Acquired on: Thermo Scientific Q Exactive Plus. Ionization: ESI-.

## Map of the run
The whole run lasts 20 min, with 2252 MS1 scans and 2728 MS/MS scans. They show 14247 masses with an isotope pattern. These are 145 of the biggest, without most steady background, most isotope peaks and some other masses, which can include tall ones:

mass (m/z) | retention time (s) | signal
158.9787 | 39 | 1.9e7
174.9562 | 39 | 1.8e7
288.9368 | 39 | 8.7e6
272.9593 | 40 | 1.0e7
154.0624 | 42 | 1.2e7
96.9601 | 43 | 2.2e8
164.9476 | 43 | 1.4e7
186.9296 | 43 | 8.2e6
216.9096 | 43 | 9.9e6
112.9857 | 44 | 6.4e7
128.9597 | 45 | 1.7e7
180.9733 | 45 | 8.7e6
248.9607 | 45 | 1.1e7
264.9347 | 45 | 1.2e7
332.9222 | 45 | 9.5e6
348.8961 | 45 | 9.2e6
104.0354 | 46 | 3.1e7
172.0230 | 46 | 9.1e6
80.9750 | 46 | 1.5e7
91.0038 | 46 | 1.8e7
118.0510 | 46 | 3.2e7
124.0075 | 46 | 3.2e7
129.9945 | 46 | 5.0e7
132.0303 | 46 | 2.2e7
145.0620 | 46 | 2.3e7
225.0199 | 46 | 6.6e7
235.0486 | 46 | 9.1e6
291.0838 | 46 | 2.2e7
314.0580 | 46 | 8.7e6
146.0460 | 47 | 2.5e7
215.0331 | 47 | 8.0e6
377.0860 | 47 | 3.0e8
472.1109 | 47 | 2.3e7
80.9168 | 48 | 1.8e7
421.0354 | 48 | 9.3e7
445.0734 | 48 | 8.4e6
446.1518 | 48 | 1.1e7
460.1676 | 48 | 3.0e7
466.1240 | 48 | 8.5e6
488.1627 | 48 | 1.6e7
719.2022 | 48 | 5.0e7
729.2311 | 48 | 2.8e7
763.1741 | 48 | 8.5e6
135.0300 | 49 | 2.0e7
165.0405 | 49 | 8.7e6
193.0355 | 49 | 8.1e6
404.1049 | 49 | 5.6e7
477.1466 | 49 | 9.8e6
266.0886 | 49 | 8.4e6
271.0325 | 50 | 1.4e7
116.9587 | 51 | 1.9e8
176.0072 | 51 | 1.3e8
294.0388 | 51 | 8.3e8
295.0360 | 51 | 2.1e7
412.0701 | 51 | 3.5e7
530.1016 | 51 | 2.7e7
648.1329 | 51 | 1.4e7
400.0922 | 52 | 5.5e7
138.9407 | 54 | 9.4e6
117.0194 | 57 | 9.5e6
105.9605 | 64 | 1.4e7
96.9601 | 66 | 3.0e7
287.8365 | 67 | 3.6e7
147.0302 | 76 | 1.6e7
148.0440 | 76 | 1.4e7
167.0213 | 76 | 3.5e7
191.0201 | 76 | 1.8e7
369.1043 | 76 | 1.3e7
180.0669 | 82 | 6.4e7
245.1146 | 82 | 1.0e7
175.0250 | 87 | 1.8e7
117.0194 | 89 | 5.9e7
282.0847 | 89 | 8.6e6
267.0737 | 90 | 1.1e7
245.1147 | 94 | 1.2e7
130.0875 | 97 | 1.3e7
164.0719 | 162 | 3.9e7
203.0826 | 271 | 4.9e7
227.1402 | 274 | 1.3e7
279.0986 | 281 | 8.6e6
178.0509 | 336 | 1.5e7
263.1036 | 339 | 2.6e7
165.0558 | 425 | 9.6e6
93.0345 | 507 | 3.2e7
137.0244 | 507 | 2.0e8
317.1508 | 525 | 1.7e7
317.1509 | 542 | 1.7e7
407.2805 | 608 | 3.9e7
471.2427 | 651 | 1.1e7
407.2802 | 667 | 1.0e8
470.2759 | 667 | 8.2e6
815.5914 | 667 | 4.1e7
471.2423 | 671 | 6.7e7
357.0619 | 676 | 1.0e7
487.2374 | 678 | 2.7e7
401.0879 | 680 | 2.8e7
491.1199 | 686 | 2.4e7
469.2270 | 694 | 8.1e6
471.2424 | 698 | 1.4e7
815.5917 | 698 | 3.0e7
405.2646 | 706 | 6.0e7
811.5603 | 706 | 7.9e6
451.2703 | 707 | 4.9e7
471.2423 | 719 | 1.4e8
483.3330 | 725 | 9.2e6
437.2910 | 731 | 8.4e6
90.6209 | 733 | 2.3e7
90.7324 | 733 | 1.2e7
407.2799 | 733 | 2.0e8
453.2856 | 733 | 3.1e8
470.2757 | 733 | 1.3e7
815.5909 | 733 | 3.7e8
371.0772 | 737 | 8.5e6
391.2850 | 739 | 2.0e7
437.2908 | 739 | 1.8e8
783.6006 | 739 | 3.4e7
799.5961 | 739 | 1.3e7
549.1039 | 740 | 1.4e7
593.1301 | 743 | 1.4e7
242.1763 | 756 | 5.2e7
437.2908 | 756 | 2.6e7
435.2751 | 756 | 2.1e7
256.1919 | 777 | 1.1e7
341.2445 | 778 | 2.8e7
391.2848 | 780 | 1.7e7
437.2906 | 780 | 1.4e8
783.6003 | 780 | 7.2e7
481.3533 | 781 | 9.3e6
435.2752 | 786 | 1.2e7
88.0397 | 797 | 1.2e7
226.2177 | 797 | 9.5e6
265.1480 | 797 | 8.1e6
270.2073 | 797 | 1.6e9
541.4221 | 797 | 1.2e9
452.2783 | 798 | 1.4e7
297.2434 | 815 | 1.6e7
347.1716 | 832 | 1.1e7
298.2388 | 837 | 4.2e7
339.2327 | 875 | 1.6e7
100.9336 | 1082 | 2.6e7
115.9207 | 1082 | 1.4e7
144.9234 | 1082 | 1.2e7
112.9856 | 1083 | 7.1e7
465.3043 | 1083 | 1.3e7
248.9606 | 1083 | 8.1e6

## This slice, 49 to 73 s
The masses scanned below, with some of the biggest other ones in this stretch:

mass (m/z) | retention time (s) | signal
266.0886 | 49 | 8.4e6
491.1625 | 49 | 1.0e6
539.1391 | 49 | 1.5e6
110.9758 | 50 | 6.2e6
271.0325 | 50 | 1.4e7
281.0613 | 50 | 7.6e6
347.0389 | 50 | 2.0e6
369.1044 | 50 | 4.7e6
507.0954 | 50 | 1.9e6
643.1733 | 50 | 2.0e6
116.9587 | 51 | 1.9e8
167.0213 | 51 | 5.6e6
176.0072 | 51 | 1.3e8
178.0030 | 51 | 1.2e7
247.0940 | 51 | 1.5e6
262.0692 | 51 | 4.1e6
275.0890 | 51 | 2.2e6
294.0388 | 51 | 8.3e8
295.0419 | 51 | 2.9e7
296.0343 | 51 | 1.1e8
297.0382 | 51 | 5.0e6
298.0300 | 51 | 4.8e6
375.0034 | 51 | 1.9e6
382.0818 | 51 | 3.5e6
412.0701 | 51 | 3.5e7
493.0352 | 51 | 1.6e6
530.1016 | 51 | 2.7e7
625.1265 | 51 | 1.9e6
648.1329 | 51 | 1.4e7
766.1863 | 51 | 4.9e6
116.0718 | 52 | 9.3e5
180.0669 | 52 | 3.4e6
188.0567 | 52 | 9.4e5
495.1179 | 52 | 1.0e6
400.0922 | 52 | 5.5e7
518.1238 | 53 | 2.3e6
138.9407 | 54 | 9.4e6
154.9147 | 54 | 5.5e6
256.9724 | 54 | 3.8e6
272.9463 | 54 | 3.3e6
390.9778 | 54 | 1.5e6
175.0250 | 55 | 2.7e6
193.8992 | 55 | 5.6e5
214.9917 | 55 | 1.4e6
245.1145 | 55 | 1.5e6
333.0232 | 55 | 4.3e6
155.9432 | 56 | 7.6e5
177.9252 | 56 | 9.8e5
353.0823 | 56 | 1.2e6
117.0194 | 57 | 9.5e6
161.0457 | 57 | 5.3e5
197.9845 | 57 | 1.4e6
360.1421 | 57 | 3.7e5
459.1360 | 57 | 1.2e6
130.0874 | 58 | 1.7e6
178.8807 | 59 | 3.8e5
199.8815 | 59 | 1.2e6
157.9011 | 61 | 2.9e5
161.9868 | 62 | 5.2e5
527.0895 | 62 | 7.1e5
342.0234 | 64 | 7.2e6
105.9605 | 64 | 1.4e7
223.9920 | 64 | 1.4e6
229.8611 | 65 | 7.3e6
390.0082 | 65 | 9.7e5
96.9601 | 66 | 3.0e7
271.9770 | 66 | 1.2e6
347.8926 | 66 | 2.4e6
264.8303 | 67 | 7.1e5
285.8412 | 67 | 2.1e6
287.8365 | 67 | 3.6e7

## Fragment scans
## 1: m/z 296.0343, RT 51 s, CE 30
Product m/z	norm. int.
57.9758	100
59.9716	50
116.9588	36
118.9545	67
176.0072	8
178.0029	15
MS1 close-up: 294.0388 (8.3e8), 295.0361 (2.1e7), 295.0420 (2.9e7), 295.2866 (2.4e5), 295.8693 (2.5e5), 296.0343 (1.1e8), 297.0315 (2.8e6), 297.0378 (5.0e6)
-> Likely inorganic or metal-containing ion.

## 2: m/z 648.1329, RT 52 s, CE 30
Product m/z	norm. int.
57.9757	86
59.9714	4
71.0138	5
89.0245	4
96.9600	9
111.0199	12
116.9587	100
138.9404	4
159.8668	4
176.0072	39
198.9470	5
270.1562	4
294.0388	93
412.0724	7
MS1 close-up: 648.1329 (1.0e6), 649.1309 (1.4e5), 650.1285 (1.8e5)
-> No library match. Tentative formulas, best first: C28H30N3O11S2-, score 0.22.

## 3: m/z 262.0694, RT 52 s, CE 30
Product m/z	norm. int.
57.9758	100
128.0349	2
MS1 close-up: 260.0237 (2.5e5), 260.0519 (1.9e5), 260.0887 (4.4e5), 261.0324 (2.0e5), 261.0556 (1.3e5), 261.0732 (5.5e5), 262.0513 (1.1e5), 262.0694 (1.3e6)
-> Tentative composition C9H16N3O2S2-.
Peak assignments:
  57.9758 CNS-

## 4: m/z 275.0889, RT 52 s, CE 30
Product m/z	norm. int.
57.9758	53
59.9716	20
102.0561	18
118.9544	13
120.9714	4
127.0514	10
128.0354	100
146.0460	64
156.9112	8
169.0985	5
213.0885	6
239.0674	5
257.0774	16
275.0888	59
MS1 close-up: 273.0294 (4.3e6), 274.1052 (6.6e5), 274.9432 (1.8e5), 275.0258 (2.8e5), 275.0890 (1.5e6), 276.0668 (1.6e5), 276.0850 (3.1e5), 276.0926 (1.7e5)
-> Ion formula C10H15N2O7-; adduct and structure open. Class: Carboxylic acids and derivatives.
Peak assignments:
  102.0561 C4H8NO2-
  127.0514 C5H7N2O2-
  128.0354 C5H6NO3-
  146.0460 C5H8NO4-
  169.0985 C8H13N2O2-
  213.0885 C9H13N2O4- (CH2O3 lost)
  239.0674 C10H11N2O5- (2 H2O lost)
  257.0774 C10H13N2O6- (H2O lost)
  275.0888 precursor

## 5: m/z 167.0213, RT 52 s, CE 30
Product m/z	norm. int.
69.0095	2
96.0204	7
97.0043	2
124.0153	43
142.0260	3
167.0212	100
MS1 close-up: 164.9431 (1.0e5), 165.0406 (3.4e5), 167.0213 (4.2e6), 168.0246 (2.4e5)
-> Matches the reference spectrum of Uric acid. Formula C5H4N4O3, ion [M-H]-, structure O=c1[nH]c(=O)c2[nH]c(=O)[nH]c2[nH]1. Stereochemistry is not determined. Compound class: Imidazopyrimidines.
Peak assignments:
  69.0095 C2HN2O- (C3H2N2O2 lost)
  96.0204 C3H2N3O- (C2HNO2 lost)
  97.0043 C3HN2O2- (C2H2N2O lost)
  124.0153 C4H2N3O2- (HNCO lost)
  167.0212 precursor

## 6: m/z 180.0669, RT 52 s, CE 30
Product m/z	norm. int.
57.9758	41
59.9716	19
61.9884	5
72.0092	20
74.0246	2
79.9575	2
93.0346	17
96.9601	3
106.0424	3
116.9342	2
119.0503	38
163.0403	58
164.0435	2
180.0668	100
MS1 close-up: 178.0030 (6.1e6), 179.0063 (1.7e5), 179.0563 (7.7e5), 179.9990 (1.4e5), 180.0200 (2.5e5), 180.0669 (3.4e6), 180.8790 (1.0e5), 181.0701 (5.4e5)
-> Likely Tyrosine, NC(Cc1ccc(O)cc1)C(=O)O (C9H11NO3, [M-H]-). Class: Carboxylic acids and derivatives.
Peak assignments:
  72.0092 C2H2NO2-
  74.0246 C2H4NO2- glycinate
  93.0346 C6H5O- (piece *c1ccc(O)cc1)
  119.0503 C8H7O- (CH3NO2 lost)
  163.0403 C9H7O3- (NH3 lost)
  180.0668 precursor
Structure candidates for C9H11NO3 [M-H]-, most likely first:
  Tyrosine, NC(Cc1ccc(O)cc1)C(=O)O (0.86)
  2-amino-3-(6-oxocyclohexa-2,4-dien-1-yl)propanoic acid, NC(CC1C=CC=CC1=O)C(=O)O (0.03)
  not listed (0.11)

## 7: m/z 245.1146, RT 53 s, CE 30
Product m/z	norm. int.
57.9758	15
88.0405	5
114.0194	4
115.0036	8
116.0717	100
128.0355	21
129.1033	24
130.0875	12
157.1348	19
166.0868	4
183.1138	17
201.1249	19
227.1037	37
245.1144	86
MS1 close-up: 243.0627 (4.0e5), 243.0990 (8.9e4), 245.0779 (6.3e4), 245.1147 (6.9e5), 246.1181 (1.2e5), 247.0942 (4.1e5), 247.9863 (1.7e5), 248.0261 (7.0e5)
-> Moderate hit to Val-Glu, CC(C)C(N)C(=O)NC(CCC(=O)O)C(=O)O; C10H18N2O5 as [M-H]-. The formula is firmer than the structure. (Organic acids and derivatives > Carboxylic acids and derivatives).
Peak assignments:
  116.0717 C5H10NO2-
  128.0355 C5H6NO3-
  157.1348 C8H17N2O- (C2O4 lost)
  183.1138 C9H15N2O2- (CH2O3 lost)
  201.1249 C9H17N2O3- (CO2 lost)
  227.1037 C10H15N2O4- (H2O lost)
  245.1144 precursor

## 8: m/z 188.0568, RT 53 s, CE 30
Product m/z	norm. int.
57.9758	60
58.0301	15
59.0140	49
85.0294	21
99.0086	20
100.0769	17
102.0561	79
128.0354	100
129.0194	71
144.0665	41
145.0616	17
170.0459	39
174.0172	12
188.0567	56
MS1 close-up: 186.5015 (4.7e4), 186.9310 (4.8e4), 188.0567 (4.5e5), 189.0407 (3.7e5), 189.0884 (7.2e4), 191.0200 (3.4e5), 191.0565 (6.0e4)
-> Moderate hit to N-acetyl-dl-glutamic acid, CC(=O)NC(CCC(=O)O)C(=O)O; C7H11NO5 as [M-H]-. The formula is firmer than the structure. Compound class: Carboxylic acids and derivatives.
Peak assignments:
  58.0301 C2H4NO-
  59.0140 C2H3O2-
  100.0769 C5H10NO- (C2O4 lost)
  102.0561 C4H8NO2- (C3H2O3 lost)
  128.0354 C5H6NO3- (C2H4O2 lost)
  144.0665 C6H10NO3- (CO2 lost)
  170.0459 C7H8NO4- (H2O lost)
  188.0567 precursor

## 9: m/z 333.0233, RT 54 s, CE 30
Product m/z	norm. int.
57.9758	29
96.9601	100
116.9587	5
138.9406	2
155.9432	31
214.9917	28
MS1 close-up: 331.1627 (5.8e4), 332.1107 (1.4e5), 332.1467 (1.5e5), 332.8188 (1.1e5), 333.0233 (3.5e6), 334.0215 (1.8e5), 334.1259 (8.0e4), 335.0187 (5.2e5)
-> Likely inorganic or metal-containing ion.

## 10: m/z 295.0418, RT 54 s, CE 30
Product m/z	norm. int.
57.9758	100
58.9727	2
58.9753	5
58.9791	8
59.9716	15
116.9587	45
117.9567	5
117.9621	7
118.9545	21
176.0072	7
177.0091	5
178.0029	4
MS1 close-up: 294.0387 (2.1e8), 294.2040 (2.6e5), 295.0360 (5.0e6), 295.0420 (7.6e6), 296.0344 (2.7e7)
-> Likely inorganic or metal-containing ion.

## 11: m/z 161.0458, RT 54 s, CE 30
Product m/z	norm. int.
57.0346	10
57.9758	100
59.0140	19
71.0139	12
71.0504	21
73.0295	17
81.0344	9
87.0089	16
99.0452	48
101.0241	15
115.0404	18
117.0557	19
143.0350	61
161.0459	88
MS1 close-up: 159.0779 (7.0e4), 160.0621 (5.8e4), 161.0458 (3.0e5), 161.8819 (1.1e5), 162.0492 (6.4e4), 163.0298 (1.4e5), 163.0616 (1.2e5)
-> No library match. No confident formula. Mass differences fit H2O to 143.0350, CO2 to 117.0557, CH2O2 to 115.0404, C2H4O2 to 101.0241.

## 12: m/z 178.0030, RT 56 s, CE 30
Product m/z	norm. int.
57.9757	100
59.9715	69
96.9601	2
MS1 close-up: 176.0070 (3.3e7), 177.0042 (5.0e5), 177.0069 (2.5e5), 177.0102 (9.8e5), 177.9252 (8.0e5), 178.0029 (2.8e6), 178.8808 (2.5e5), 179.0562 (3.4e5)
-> Likely inorganic or metal-containing ion.

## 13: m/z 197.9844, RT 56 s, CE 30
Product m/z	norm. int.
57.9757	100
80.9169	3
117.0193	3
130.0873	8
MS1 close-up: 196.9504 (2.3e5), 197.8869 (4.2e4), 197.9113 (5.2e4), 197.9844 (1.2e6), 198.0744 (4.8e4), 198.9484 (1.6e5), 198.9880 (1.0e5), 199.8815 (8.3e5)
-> Likely inorganic or metal-containing ion.

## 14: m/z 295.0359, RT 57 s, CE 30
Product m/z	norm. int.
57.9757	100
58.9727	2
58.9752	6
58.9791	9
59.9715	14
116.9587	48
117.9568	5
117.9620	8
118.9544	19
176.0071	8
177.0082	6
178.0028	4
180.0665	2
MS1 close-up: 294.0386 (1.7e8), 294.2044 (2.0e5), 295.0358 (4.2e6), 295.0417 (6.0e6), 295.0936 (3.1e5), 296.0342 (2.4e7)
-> Likely inorganic or metal-containing ion. The spectrum may be mixed.

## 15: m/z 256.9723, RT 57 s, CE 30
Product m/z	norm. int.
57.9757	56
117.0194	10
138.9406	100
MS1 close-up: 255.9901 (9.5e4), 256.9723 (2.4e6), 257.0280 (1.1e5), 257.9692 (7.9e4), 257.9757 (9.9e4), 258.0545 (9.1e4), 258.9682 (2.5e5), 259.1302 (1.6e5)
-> Likely inorganic or metal-containing ion.

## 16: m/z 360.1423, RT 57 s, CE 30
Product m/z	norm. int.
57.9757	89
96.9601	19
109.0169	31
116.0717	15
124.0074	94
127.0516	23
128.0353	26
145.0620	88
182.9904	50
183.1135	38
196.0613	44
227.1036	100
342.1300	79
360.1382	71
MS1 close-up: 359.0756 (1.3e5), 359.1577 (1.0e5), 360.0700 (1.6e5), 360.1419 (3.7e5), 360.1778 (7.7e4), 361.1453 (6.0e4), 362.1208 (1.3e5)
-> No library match. No confident formula.

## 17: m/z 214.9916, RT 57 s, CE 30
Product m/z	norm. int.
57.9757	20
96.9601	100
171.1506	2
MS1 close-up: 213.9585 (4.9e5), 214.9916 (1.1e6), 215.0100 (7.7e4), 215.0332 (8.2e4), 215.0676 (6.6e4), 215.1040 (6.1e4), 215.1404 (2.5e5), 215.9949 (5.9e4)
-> Likely inorganic or metal-containing ion.

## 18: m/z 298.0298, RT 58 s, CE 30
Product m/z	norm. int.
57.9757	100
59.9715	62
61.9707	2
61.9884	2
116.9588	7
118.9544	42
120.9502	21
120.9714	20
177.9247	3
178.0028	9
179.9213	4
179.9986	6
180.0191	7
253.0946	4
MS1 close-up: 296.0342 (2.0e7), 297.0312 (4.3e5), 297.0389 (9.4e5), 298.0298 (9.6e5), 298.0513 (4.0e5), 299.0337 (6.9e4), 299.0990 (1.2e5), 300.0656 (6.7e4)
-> Likely inorganic or metal-containing ion.

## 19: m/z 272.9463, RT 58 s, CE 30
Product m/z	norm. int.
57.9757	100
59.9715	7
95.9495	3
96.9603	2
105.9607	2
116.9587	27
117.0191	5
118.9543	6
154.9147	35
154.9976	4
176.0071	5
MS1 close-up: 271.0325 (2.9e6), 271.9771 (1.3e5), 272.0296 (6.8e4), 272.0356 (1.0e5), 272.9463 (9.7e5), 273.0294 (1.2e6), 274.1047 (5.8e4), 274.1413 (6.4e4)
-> Likely inorganic or metal-containing ion. The spectrum may be mixed.

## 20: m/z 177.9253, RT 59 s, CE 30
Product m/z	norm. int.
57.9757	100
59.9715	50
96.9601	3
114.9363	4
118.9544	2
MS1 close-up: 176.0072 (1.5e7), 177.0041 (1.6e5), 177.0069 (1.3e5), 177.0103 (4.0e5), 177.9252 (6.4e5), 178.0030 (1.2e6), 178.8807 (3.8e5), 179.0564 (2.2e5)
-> Tentative composition CHNNaO4S2-. This ion alone may not settle the call. The spectrum may be mixed.
Peak assignments:
  57.9757 CNS-

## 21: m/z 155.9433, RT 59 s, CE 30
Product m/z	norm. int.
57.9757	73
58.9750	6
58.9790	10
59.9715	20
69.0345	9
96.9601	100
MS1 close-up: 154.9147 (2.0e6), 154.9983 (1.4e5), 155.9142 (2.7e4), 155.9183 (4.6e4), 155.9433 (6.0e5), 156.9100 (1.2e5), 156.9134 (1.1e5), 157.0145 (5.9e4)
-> Tentative composition CH2NO4S2-.
Peak assignments:
  57.9757 CNS- (H2O4S lost)
  96.9601 HO4S- (CHNS lost)

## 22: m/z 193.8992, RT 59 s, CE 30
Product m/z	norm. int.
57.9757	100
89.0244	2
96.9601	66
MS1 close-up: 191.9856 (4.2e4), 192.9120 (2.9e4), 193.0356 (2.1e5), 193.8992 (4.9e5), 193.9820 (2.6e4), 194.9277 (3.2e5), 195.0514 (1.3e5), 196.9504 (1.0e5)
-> Likely inorganic or metal-containing ion.

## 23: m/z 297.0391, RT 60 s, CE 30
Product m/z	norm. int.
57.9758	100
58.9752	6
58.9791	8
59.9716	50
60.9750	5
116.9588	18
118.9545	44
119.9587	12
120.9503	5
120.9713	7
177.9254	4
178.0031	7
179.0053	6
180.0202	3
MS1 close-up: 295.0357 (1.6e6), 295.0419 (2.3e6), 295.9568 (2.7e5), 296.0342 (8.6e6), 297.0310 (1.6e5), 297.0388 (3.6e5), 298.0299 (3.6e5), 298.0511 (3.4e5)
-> Likely inorganic or metal-containing ion.

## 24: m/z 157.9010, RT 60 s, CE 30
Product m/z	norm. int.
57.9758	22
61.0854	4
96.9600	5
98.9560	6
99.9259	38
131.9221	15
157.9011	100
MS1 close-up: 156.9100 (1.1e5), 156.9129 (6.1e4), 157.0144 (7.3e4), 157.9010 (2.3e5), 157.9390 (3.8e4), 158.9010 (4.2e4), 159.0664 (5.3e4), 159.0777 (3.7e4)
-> Likely inorganic or metal-containing ion.

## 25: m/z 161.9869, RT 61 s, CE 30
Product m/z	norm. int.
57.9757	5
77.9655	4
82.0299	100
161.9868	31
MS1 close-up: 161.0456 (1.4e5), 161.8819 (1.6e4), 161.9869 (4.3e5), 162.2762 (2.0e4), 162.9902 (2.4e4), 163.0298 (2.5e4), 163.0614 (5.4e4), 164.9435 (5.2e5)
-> Likely formula C4H5NO4S ([M-H]-, ion C4H4NO4S-).
Peak assignments:
  57.9757 CNS-
  82.0299 C4H4NO- (SO3 lost)
  161.9868 precursor
Structure candidates for C4H5NO4S [M-H]-, most likely first:
  Acesulfame, CC1=CC(=O)NS(=O)(=O)O1 (0.22)
  not listed (0.78)

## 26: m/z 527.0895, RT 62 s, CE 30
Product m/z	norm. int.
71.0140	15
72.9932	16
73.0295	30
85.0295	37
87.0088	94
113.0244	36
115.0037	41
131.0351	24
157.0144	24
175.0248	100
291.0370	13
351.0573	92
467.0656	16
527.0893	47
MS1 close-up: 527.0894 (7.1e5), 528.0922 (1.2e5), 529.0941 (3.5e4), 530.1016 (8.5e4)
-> Ion formula C18H23O18-; adduct and structure open. Class: Organooxygen compounds.
Peak assignments:
  71.0140 C3H3O2-
  72.9932 C2HO3-
  73.0295 C3H5O2-
  85.0295 C4H5O2-
  87.0088 C3H3O3-
  113.0244 C5H5O3-
  115.0037 C4H3O4-
  131.0351 C5H7O4-
  157.0144 C6H5O5-
  175.0248 C6H7O6-
  351.0573 C12H15O12-
  527.0893 precursor

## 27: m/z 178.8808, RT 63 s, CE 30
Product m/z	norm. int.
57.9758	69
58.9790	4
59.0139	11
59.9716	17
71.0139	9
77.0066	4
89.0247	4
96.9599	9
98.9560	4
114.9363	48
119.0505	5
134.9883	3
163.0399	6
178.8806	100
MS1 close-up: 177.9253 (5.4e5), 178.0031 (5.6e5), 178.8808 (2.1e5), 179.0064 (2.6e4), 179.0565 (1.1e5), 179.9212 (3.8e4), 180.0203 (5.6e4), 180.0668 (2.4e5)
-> Likely inorganic or metal-containing ion.

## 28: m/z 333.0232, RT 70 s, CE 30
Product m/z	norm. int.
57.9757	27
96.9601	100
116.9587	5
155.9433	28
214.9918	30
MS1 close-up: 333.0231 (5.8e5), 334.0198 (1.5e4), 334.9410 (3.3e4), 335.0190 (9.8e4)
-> Likely inorganic or metal-containing ion.

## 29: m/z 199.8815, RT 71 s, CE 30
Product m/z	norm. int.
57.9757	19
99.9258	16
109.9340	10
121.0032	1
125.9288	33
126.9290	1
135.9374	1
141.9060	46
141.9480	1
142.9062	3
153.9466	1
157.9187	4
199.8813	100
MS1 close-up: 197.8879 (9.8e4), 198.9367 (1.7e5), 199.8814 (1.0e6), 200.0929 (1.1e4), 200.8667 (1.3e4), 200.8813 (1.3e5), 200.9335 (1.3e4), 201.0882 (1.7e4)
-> Likely inorganic or metal-containing ion.

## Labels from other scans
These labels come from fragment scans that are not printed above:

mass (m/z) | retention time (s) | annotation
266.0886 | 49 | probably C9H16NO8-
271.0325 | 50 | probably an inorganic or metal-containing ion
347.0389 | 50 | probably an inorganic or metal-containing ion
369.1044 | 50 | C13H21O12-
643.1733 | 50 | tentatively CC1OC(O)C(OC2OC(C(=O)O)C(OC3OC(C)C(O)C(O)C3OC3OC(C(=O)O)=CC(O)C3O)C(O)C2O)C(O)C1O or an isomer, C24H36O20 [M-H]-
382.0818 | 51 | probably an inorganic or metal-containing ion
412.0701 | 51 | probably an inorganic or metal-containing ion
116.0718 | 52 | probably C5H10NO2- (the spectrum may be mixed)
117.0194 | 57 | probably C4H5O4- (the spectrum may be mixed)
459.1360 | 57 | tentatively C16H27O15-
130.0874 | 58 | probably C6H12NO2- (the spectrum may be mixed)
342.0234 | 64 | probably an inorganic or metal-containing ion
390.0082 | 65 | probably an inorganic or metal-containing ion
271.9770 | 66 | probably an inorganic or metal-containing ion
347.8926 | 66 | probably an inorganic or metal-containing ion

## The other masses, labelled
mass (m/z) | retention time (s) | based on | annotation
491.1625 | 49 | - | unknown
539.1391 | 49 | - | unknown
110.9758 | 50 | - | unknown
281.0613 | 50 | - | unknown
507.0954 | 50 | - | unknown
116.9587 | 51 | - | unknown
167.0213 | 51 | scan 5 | putatively Uric acid, C5H4N4O3 [M-H]-
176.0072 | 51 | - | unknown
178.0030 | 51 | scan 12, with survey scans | probably an isotope peak of 176.0072
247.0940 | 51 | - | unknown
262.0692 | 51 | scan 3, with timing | tentatively C9H16N3O2S2-, though it may just be [M-H+CH3COONa]- of the molecule that gives 180.0669 (likely Tyrosine)
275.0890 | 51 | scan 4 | C10H15N2O7-
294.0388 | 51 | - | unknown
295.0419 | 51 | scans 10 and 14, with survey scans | probably an isotope peak of 294.0388
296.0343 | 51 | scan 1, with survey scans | probably an isotope peak of 294.0388
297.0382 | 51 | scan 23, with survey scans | probably an isotope peak of 294.0388
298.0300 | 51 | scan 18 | probably an inorganic or metal-containing ion
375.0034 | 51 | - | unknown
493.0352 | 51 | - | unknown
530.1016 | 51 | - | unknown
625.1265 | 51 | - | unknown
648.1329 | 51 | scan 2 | unknown
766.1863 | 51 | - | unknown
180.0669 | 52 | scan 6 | likely Tyrosine, C9H11NO3 [M-H]-
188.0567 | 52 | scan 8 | tentatively N-acetyl-dl-glutamic acid or an isomer, C7H11NO5 [M-H]-
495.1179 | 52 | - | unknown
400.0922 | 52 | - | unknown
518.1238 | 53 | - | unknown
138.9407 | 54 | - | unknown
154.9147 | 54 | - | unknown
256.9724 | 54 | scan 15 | probably an inorganic or metal-containing ion
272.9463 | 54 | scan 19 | probably an inorganic or metal-containing ion
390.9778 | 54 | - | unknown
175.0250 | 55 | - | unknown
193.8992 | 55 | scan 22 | probably an inorganic or metal-containing ion
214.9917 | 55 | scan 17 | probably an inorganic or metal-containing ion
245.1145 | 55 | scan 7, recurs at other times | tentatively Val-Glu or an isomer, C10H18N2O5 [M-H]- (perhaps background, or a peak's tail)
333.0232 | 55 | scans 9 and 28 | probably an inorganic or metal-containing ion
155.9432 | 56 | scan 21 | tentatively CH2NO4S2-
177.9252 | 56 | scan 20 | tentatively CHNNaO4S2- (the spectrum may be mixed)
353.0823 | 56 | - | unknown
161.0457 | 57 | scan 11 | unknown
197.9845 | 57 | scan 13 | probably an inorganic or metal-containing ion
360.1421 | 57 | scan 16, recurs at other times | unknown (perhaps background, or a peak's tail)
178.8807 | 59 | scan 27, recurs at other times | probably an inorganic or metal-containing ion (perhaps background, or a peak's tail)
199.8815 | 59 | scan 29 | probably an inorganic or metal-containing ion
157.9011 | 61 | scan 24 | probably an inorganic or metal-containing ion
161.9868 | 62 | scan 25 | probably C4H5NO4S [M-H]-
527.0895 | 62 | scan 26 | C18H23O18-
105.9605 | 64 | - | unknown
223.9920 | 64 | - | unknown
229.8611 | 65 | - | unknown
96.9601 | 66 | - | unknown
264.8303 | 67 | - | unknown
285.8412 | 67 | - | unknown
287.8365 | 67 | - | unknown